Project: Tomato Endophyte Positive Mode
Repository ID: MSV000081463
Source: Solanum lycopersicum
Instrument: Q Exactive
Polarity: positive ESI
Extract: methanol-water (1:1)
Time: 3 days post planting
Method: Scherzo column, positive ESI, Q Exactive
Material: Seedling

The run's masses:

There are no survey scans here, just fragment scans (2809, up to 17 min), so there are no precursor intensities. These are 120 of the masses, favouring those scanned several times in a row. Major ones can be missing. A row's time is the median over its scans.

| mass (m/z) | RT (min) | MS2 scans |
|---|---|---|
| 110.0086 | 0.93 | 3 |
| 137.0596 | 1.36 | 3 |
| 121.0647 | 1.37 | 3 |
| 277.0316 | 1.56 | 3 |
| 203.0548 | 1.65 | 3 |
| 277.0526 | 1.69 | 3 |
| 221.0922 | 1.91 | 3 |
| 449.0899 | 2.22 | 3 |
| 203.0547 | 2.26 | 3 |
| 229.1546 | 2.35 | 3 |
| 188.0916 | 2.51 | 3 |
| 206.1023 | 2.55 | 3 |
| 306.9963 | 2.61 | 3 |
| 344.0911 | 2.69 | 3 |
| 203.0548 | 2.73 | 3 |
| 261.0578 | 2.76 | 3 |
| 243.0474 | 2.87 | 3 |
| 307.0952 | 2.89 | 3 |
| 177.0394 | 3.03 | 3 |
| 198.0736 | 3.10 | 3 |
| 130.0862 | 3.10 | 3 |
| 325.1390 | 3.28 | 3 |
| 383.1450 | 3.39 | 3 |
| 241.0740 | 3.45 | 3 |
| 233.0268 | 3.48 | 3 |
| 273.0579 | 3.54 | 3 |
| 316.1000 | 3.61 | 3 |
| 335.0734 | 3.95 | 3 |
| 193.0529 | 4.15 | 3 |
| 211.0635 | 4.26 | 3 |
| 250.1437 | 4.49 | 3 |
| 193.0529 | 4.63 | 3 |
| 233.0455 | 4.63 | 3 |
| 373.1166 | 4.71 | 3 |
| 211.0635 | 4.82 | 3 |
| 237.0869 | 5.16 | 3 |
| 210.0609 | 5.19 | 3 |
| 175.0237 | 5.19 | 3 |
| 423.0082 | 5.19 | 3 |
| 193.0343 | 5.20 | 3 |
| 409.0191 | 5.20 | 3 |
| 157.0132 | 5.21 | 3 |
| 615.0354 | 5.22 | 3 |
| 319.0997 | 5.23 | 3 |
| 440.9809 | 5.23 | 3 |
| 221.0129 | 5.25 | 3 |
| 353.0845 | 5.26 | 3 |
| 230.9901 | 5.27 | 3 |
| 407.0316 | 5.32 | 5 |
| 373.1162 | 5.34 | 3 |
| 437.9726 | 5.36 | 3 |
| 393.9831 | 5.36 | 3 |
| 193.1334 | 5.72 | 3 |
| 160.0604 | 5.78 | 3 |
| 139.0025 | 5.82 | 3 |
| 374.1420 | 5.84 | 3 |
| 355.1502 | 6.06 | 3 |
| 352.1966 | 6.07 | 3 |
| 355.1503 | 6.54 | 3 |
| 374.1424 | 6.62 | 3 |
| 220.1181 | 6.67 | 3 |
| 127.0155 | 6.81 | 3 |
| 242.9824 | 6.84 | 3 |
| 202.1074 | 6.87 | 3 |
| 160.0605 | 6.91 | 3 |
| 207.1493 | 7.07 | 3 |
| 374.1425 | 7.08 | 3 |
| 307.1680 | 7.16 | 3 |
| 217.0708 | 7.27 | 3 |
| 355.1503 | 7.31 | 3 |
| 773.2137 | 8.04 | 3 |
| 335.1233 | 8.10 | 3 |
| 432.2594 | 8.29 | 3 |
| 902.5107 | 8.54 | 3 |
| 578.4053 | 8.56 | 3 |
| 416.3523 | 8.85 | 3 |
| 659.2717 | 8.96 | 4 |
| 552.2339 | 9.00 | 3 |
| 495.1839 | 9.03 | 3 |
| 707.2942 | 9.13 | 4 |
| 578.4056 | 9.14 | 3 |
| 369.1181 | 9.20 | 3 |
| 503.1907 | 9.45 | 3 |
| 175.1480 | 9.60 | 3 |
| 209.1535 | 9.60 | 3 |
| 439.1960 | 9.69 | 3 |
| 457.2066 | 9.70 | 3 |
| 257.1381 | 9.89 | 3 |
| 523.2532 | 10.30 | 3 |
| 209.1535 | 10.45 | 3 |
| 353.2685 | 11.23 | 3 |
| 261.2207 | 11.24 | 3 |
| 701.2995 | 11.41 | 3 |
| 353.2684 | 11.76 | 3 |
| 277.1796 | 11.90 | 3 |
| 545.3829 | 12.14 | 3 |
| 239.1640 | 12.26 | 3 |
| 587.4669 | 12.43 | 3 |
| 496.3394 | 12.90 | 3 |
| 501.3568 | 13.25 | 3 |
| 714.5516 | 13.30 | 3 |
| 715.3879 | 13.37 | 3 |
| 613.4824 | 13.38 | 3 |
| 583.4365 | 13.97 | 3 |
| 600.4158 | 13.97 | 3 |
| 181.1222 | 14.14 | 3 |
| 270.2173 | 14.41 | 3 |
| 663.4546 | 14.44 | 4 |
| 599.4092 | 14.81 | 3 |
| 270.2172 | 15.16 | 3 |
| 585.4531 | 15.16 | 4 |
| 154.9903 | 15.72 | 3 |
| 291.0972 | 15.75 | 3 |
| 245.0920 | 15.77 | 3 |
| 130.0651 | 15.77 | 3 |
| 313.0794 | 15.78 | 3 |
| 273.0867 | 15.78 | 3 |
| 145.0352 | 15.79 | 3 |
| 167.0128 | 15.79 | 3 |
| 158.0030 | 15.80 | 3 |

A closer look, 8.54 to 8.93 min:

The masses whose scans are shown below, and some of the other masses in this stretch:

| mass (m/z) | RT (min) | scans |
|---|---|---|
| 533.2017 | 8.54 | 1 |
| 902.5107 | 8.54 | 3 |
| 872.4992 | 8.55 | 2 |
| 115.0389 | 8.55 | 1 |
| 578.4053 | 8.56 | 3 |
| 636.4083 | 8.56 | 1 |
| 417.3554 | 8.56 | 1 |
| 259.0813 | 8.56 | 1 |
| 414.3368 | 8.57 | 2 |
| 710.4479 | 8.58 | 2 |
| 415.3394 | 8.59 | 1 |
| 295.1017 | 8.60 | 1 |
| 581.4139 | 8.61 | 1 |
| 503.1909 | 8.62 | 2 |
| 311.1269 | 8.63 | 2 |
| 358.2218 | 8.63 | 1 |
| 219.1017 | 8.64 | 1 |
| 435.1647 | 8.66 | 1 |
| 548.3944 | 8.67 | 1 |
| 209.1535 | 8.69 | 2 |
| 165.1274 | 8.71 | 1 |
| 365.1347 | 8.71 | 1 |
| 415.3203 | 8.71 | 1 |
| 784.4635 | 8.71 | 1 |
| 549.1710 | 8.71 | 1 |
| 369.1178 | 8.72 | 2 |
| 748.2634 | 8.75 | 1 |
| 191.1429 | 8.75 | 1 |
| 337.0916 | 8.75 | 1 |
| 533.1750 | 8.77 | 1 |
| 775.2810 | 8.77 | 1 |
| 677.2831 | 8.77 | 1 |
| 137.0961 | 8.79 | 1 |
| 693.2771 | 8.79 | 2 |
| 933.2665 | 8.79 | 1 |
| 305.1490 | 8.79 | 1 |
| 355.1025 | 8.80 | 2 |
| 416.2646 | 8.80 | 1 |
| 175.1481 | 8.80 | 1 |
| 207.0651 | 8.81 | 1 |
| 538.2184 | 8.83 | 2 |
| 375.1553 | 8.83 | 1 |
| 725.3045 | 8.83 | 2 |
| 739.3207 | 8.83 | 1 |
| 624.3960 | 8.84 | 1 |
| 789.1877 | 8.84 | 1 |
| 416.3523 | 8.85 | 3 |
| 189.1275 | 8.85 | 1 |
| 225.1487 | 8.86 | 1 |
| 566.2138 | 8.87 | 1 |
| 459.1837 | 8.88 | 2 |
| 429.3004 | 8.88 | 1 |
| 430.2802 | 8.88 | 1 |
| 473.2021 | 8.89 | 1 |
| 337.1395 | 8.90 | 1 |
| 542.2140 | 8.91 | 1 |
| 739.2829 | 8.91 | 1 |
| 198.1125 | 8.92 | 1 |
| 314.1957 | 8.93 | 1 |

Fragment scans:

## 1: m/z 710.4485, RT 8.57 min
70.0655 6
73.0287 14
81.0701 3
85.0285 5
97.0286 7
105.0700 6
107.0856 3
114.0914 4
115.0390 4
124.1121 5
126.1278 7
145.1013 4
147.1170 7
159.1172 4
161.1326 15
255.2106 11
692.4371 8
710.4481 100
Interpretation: Precursor loses H2O to 692.4371. Fragment formulas: 255.2106 C19H27+, 161.1326 C12H17+, 73.0287 C3H5O2+. [M+H]+ of C38H63NO11; a weak lead is CC1CCC2(NC1)OC1CC3C4CCC5CC(OC6OC(CO)C(OC7OCC(O)C(O)C7O)C(O)C6O)CCC5(C)C4CCC3(C)C1C2C or something close to it. Confidence 0.51.
Structure candidates for C38H63NO11 [M+H]+, most likely first: CC1CCC2(NC1)OC1CC3C4CCC5CC(OC6OC(CO)C(OC7OCC(O)C(O)C7O)C(O)C6O)CCC5(C)C4CCC3(C)C1C2C, p=0.33; CC1CCC2(NC1)OC1CC3C4CCC5CC(OC6OC(CO)C(O)C(OC7OCC(O)C(O)C7O)C6O)CCC5(C)C4CCC3(C)C1C2C, p=0.04; CC1CCC2(NC1)OC1CC3C4CCC5CC(OC6OC(COC7OCC(O)C(O)C7O)C(O)C(O)C6O)CCC5(C)C4CCC3(C)C1C2C, p=0.03; something else, p=0.60

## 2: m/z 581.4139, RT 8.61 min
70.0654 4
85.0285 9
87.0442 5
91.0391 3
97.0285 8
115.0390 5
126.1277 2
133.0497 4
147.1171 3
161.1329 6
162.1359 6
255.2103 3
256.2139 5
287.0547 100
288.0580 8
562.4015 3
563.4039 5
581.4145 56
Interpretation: Low-mass fragments fit 161.1329 C12H17+, 115.0390 C5H7O3+, 97.0285 C5H5O2+, 87.0442 C4H7O2+, 85.0285 C4H5O2+. Formula: undetermined. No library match.

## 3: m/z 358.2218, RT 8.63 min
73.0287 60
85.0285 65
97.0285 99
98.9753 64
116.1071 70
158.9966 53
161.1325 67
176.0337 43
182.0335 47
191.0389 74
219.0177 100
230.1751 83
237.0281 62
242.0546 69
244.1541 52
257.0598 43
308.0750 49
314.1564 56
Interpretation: Ion formula C18H32NO6+; adduct and structure open. A better scan would help confirm this.

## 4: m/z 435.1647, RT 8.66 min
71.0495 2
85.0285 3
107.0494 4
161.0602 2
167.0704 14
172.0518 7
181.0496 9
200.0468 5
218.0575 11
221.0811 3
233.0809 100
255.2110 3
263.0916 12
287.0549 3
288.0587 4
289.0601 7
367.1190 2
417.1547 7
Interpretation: Assigned product ions: 233.0809 C13H13O4+, 167.0704 C9H11O3+. [M+H]+ of C22H26O9; a weak lead is Ciwujiatone, COc1cc(C(=O)C2COC(c3cc(OC)c(O)c(OC)c3)C2CO)cc(OC)c1O or something close to it. Confidence 0.52.
Structure candidates for C22H26O9 [M+H]+, most likely first: Ciwujiatone, COc1cc(C(=O)C2COC(c3cc(OC)c(O)c(OC)c3)C2CO)cc(OC)c1O, p=0.41; something else, p=0.59

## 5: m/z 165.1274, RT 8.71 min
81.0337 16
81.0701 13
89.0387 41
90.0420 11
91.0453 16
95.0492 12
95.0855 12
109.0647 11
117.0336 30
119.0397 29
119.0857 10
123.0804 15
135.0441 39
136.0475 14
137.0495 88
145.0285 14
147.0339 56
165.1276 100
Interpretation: Precursor loses C3H6 to 123.0804, C2H6O to 119.0857, C4H8 to 109.0647. Assigned product ions: 123.0804 C8H11O+, 95.0855 C7H11+, 95.0492 C6H7O+, 89.0387 C7H5+, 81.0701 C6H9+, 81.0337 C5H5O+. Tentative composition C11H17O+. May be an in-source fragment.

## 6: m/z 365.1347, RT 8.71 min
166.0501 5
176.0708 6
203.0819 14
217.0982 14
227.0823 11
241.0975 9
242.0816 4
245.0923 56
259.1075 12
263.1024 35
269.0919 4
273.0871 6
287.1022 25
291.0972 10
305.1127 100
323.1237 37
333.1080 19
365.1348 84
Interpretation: Precursor loses CH4O to 333.1080, C2H2O to 323.1237, C2H4O2 to 305.1127, C6H10O5 to 203.0819. Assigned ions: 323.1237 C15H19N2O6+, 305.1127 C15H17N2O5+, 245.0923 C13H13N2O3+. Ion C17H21N2O7+, likely [M+H]+ of C17H20N2O7; structure open. Confidence 0.87.

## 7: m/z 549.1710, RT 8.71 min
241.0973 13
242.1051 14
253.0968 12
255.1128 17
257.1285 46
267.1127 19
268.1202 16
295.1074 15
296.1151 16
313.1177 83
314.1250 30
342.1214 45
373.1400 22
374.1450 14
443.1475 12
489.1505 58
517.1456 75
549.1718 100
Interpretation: Precursor loses CH4O to 517.1456, C2H4O2 to 489.1505, C6H8O6 to 373.1400. Formula candidates: C25H29N2O12+, score 0.58. Under C25H29N2O12+: assigned ions: 517.1456 C24H25N2O11+, 313.1177 C17H17N2O4+. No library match.

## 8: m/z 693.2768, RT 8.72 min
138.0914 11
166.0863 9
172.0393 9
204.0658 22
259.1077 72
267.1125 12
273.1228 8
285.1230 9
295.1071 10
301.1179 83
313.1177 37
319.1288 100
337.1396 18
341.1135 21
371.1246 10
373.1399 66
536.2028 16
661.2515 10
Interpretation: Fragment formulas: 373.1399 C19H21N2O6+, 319.1288 C16H19N2O5+, 301.1179 C16H17N2O4+, 259.1077 C14H15N2O3+. Ion C35H41N4O11+, likely [M+H]+ of C35H40N4O11; structure open. Confidence 0.74.

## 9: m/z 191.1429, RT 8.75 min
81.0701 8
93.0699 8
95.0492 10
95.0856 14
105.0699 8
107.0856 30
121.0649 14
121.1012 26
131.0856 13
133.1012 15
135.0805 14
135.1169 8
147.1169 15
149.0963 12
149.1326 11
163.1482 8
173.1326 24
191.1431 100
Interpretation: Ion formula C13H19O+; adduct and structure open. Confidence 1.00.

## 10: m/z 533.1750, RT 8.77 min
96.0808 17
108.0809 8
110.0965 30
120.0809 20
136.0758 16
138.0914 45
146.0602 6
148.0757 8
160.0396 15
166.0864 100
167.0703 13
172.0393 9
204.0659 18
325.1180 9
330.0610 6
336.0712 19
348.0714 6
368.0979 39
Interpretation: Low-mass fragments fit 138.0914 C8H12NO+, 136.0758 C8H10NO+, 120.0809 C8H10N+, 110.0965 C7H12N+, 96.0808 C6H10N+. Possible markers: 136.0758 (tyrosine immonium), 120.0809 (phenylalanine immonium). Formula: undetermined. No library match.

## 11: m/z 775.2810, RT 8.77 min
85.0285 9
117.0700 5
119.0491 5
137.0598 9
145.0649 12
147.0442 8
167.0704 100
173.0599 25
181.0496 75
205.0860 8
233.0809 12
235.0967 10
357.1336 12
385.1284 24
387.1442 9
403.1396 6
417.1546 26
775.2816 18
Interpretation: Fragments: 417.1546 C22H25O8+, 385.1284 C21H21O7+, 357.1336 C20H21O6+, 181.0496 C9H9O4+, 173.0599 C11H9O2+, 167.0704 C9H11O3+. Ion C38H47O17+, likely [M+H]+ of C38H46O17; structure open. Confidence 0.80.

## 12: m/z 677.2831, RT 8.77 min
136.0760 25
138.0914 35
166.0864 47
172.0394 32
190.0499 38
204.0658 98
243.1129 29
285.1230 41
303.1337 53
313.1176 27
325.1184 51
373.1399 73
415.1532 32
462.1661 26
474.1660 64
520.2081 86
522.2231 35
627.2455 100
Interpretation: Ion C35H41N4O10+, likely [M+H]+ of C35H40N4O10; structure open. A better scan would help confirm this. Confidence 0.81.

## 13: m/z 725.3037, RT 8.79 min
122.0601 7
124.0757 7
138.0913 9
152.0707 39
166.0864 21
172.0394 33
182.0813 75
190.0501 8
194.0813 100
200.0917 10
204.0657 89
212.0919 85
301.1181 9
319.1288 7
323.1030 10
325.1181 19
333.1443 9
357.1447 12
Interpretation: Low-mass fragments fit 152.0707 C8H10NO2+, 138.0913 C8H12NO+, 124.0757 C7H10NO+, 122.0601 C7H8NO+. Formula: undetermined. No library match.

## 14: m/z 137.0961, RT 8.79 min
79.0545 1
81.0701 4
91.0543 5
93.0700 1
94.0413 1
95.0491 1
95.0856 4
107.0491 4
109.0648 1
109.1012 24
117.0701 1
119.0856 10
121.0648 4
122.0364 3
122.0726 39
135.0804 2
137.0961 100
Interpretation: Assigned ions: 119.0856 C9H11+, 109.1012 C8H13+, 107.0491 C7H7O+, 95.0856 C7H11+, 91.0543 C7H7+, 81.0701 C6H9+. Ion formula C9H13O+; adduct and structure open. Confidence 1.00.

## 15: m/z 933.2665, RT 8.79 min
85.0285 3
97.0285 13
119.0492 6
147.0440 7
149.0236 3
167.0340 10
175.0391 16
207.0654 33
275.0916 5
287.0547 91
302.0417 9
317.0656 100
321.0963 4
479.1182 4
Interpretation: Fragment formulas: 317.0656 C16H13O7+, 287.0547 C15H11O6+, 207.0654 C11H11O4+, 175.0391 C10H7O3+, 167.0340 C8H7O4+, 97.0285 C5H5O2+. [M]+ of C43H49O23; a weak lead is Petunidin-3-coumaroyl rutinoside-5-glucoside, COc1cc(-c2[o+]c3cc(O)cc(OC4OC(CO)C(O)C(O)C4O)c3cc2OC2OC(COC3OC(C)C(OC(=O)C=Cc4ccc(O)cc4)C(O)C3O)C(O)C(O)C2O)cc(O)c1O or something close to it. Confidence 0.62.

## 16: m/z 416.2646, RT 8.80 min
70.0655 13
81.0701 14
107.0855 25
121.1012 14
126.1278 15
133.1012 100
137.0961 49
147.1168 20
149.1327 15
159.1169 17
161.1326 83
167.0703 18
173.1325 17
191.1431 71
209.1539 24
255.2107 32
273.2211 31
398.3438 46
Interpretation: Tentative composition C21H38NO7+. Another ion of the same compound would help confirm this. Confidence 0.81.

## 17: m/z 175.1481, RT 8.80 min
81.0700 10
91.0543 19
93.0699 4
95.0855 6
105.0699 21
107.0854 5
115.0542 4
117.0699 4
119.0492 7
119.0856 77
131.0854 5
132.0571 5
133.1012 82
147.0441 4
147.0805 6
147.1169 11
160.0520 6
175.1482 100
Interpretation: Fragments: 147.1169 C11H15+, 133.1012 C10H13+, 119.0856 C9H11+, 105.0699 C8H9+, 91.0543 C7H7+, 81.0700 C6H9+. Ion formula C13H19+; adduct and structure open. Confidence 1.00.
Structure candidates for C13H20O [M+H-H2O]+, most likely first: 2,5,5-trimethyl-1,3,6,7-tetrahydronaphthalen-2-ol, CC1(O)CC=C2C(=CCCC2(C)C)C1, p=0.12; CC1=CC2=CC(O)CC(C)(C)C2CC1 (in silico), p=0.03; something else, p=0.85

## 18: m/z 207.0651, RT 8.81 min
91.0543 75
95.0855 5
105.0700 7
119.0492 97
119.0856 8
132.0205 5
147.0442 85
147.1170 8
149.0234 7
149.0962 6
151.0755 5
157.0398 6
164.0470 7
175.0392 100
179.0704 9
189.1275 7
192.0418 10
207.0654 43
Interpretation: Peaks explained: 179.0704 C10H11O3+, 175.0392 C10H7O3+, 147.0442 C9H7O2+, 119.0856 C9H11+, 119.0492 C8H7O+, 91.0543 C7H7+. Ion formula C11H11O4+; adduct and structure open. Confidence 1.00.

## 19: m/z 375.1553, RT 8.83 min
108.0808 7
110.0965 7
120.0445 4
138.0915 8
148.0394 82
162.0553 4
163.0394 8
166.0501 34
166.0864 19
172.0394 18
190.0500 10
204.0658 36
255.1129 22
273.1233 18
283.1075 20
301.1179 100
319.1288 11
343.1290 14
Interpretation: Precursor loses CH4O to 343.1290. Assigned ions: 301.1179 C16H17N2O4+, 204.0658 C11H10NO3+, 166.0501 C8H8NO3+, 148.0394 C8H6NO2+. Ion C19H23N2O6+, likely [M+H]+ of C19H22N2O6; structure open. Confidence 0.85.

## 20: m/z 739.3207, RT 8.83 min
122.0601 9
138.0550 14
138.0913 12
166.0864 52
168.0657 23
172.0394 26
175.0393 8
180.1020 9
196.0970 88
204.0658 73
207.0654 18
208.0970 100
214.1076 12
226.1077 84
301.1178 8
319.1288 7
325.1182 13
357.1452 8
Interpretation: Low-mass fragments fit 168.0657 C8H10NO3+, 138.0913 C8H12NO+, 138.0550 C7H8NO2+, 122.0601 C7H8NO+. Formula: undetermined. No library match.

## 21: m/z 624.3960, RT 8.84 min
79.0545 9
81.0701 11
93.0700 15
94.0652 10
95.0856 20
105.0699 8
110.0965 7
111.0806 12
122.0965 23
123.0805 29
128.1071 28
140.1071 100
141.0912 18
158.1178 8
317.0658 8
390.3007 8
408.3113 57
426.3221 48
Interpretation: Assigned ions: 426.3221 C24H44NO5+, 140.1071 C8H14NO+, 128.1071 C7H14NO+, 123.0805 C8H11O+, 122.0965 C8H12N+, 95.0856 C7H11+. Tentative composition C30H58NO12+. Confidence 0.51.

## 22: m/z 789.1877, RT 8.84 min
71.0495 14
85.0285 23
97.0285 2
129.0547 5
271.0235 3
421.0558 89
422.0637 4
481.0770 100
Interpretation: Fragments: 481.0770 C24H17O11+, 421.0558 C22H13O9+, 85.0285 C4H5O2+. Tentative composition C36H37O20+. Confidence 0.73.

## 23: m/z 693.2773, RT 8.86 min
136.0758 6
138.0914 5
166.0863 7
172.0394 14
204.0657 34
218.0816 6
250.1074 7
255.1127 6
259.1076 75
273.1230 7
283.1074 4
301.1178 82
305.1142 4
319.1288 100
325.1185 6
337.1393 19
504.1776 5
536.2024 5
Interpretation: Fragment formulas: 319.1288 C16H19N2O5+, 301.1178 C16H17N2O4+, 259.1076 C14H15N2O3+, 204.0657 C11H10NO3+. Tentative composition C35H41N4O11+. Confidence 0.71.

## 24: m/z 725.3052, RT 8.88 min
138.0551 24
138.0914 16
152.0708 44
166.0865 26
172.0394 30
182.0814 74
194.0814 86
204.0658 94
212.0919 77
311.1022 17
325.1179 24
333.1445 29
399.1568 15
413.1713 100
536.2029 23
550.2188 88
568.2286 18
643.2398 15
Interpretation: Low-mass fragments fit 152.0708 C8H10NO2+, 138.0914 C8H12NO+, 138.0551 C7H8NO2+. Formula: undetermined. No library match.

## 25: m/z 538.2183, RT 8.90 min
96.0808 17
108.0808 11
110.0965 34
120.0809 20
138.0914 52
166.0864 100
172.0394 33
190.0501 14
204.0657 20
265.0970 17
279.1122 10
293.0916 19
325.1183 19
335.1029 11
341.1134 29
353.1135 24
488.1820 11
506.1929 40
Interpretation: Assigned product ions: 506.1929 C27H28N3O7+, 166.0864 C9H12NO2+, 138.0914 C8H12NO+. Ion C28H32N3O8+, likely [M+H]+ of C28H31N3O8; structure open. Confidence 0.94.

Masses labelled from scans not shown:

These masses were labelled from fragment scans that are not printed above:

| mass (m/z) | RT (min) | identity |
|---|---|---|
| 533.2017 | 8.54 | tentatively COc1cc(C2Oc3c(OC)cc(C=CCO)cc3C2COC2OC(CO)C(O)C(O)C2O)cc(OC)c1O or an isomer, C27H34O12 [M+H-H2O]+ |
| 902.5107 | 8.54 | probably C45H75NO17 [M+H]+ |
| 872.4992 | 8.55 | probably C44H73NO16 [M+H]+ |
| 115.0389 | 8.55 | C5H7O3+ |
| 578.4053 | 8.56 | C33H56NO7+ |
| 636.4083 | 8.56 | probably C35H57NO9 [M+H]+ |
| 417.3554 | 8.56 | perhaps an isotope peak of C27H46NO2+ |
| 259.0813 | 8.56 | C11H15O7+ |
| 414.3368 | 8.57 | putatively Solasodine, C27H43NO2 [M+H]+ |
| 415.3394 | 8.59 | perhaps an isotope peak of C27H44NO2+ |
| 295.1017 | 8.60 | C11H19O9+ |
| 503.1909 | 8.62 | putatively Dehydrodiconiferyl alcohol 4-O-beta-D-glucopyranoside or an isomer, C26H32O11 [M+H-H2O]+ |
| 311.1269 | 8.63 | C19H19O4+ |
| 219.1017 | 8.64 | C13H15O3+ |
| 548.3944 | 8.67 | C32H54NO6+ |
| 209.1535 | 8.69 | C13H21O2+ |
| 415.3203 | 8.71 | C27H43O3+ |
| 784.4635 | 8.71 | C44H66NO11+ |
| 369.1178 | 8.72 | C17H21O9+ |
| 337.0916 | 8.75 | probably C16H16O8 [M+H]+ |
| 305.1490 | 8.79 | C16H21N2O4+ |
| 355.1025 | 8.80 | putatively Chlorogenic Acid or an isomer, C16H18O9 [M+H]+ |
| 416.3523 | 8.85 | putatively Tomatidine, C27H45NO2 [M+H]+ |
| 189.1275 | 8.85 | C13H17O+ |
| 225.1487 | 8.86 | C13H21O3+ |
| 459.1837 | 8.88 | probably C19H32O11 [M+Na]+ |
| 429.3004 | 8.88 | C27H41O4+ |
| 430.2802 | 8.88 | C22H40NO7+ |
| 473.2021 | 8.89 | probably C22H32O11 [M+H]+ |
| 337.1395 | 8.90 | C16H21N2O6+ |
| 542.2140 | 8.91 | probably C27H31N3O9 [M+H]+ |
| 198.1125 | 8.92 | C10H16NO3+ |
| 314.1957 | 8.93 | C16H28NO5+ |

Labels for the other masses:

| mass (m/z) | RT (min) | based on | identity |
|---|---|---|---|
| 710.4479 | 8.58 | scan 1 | tentatively CC1CCC2(NC1)OC1CC3C4CCC5CC(OC6OC(CO)C(OC7OCC(O)C(O)C7O)C(O)C6O)CCC5(C)C4CCC3(C)C1C2C or an isomer, C38H63NO11 [M+H]+ |
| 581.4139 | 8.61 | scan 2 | unlabelled |
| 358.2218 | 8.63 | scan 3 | probably C18H32NO6+ |
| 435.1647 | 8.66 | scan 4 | tentatively Ciwujiatone or an isomer, C22H26O9 [M+H]+ |
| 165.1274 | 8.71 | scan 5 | tentatively C11H17O+ |
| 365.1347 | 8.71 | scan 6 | probably C17H20N2O7 [M+H]+ |
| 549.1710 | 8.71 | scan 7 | unlabelled |
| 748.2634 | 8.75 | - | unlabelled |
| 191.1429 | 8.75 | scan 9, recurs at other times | C13H19O+ (perhaps background, or a peak's tail) |
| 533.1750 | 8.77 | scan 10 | unlabelled |
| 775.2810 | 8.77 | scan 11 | probably C38H46O17 [M+H]+ |
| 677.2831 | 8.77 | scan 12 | probably C35H40N4O10 [M+H]+ |
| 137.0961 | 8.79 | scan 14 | C9H13O+ |
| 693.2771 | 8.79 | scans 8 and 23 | probably C35H40N4O11 [M+H]+ |
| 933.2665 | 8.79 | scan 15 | tentatively Petunidin-3-coumaroyl rutinoside-5-glucoside or an isomer, C43H49O23 [M]+ |
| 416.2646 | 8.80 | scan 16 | tentatively C21H38NO7+ |
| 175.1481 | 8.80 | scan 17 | C13H19+ |
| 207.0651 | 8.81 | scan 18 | C11H11O4+ |
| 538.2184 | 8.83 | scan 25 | probably C28H31N3O8 [M+H]+ |
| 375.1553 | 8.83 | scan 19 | probably C19H22N2O6 [M+H]+ |
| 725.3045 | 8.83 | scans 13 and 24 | unlabelled |
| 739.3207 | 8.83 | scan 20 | unlabelled |
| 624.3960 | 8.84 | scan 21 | tentatively C30H58NO12+ |
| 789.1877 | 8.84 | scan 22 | tentatively C36H37O20+ |
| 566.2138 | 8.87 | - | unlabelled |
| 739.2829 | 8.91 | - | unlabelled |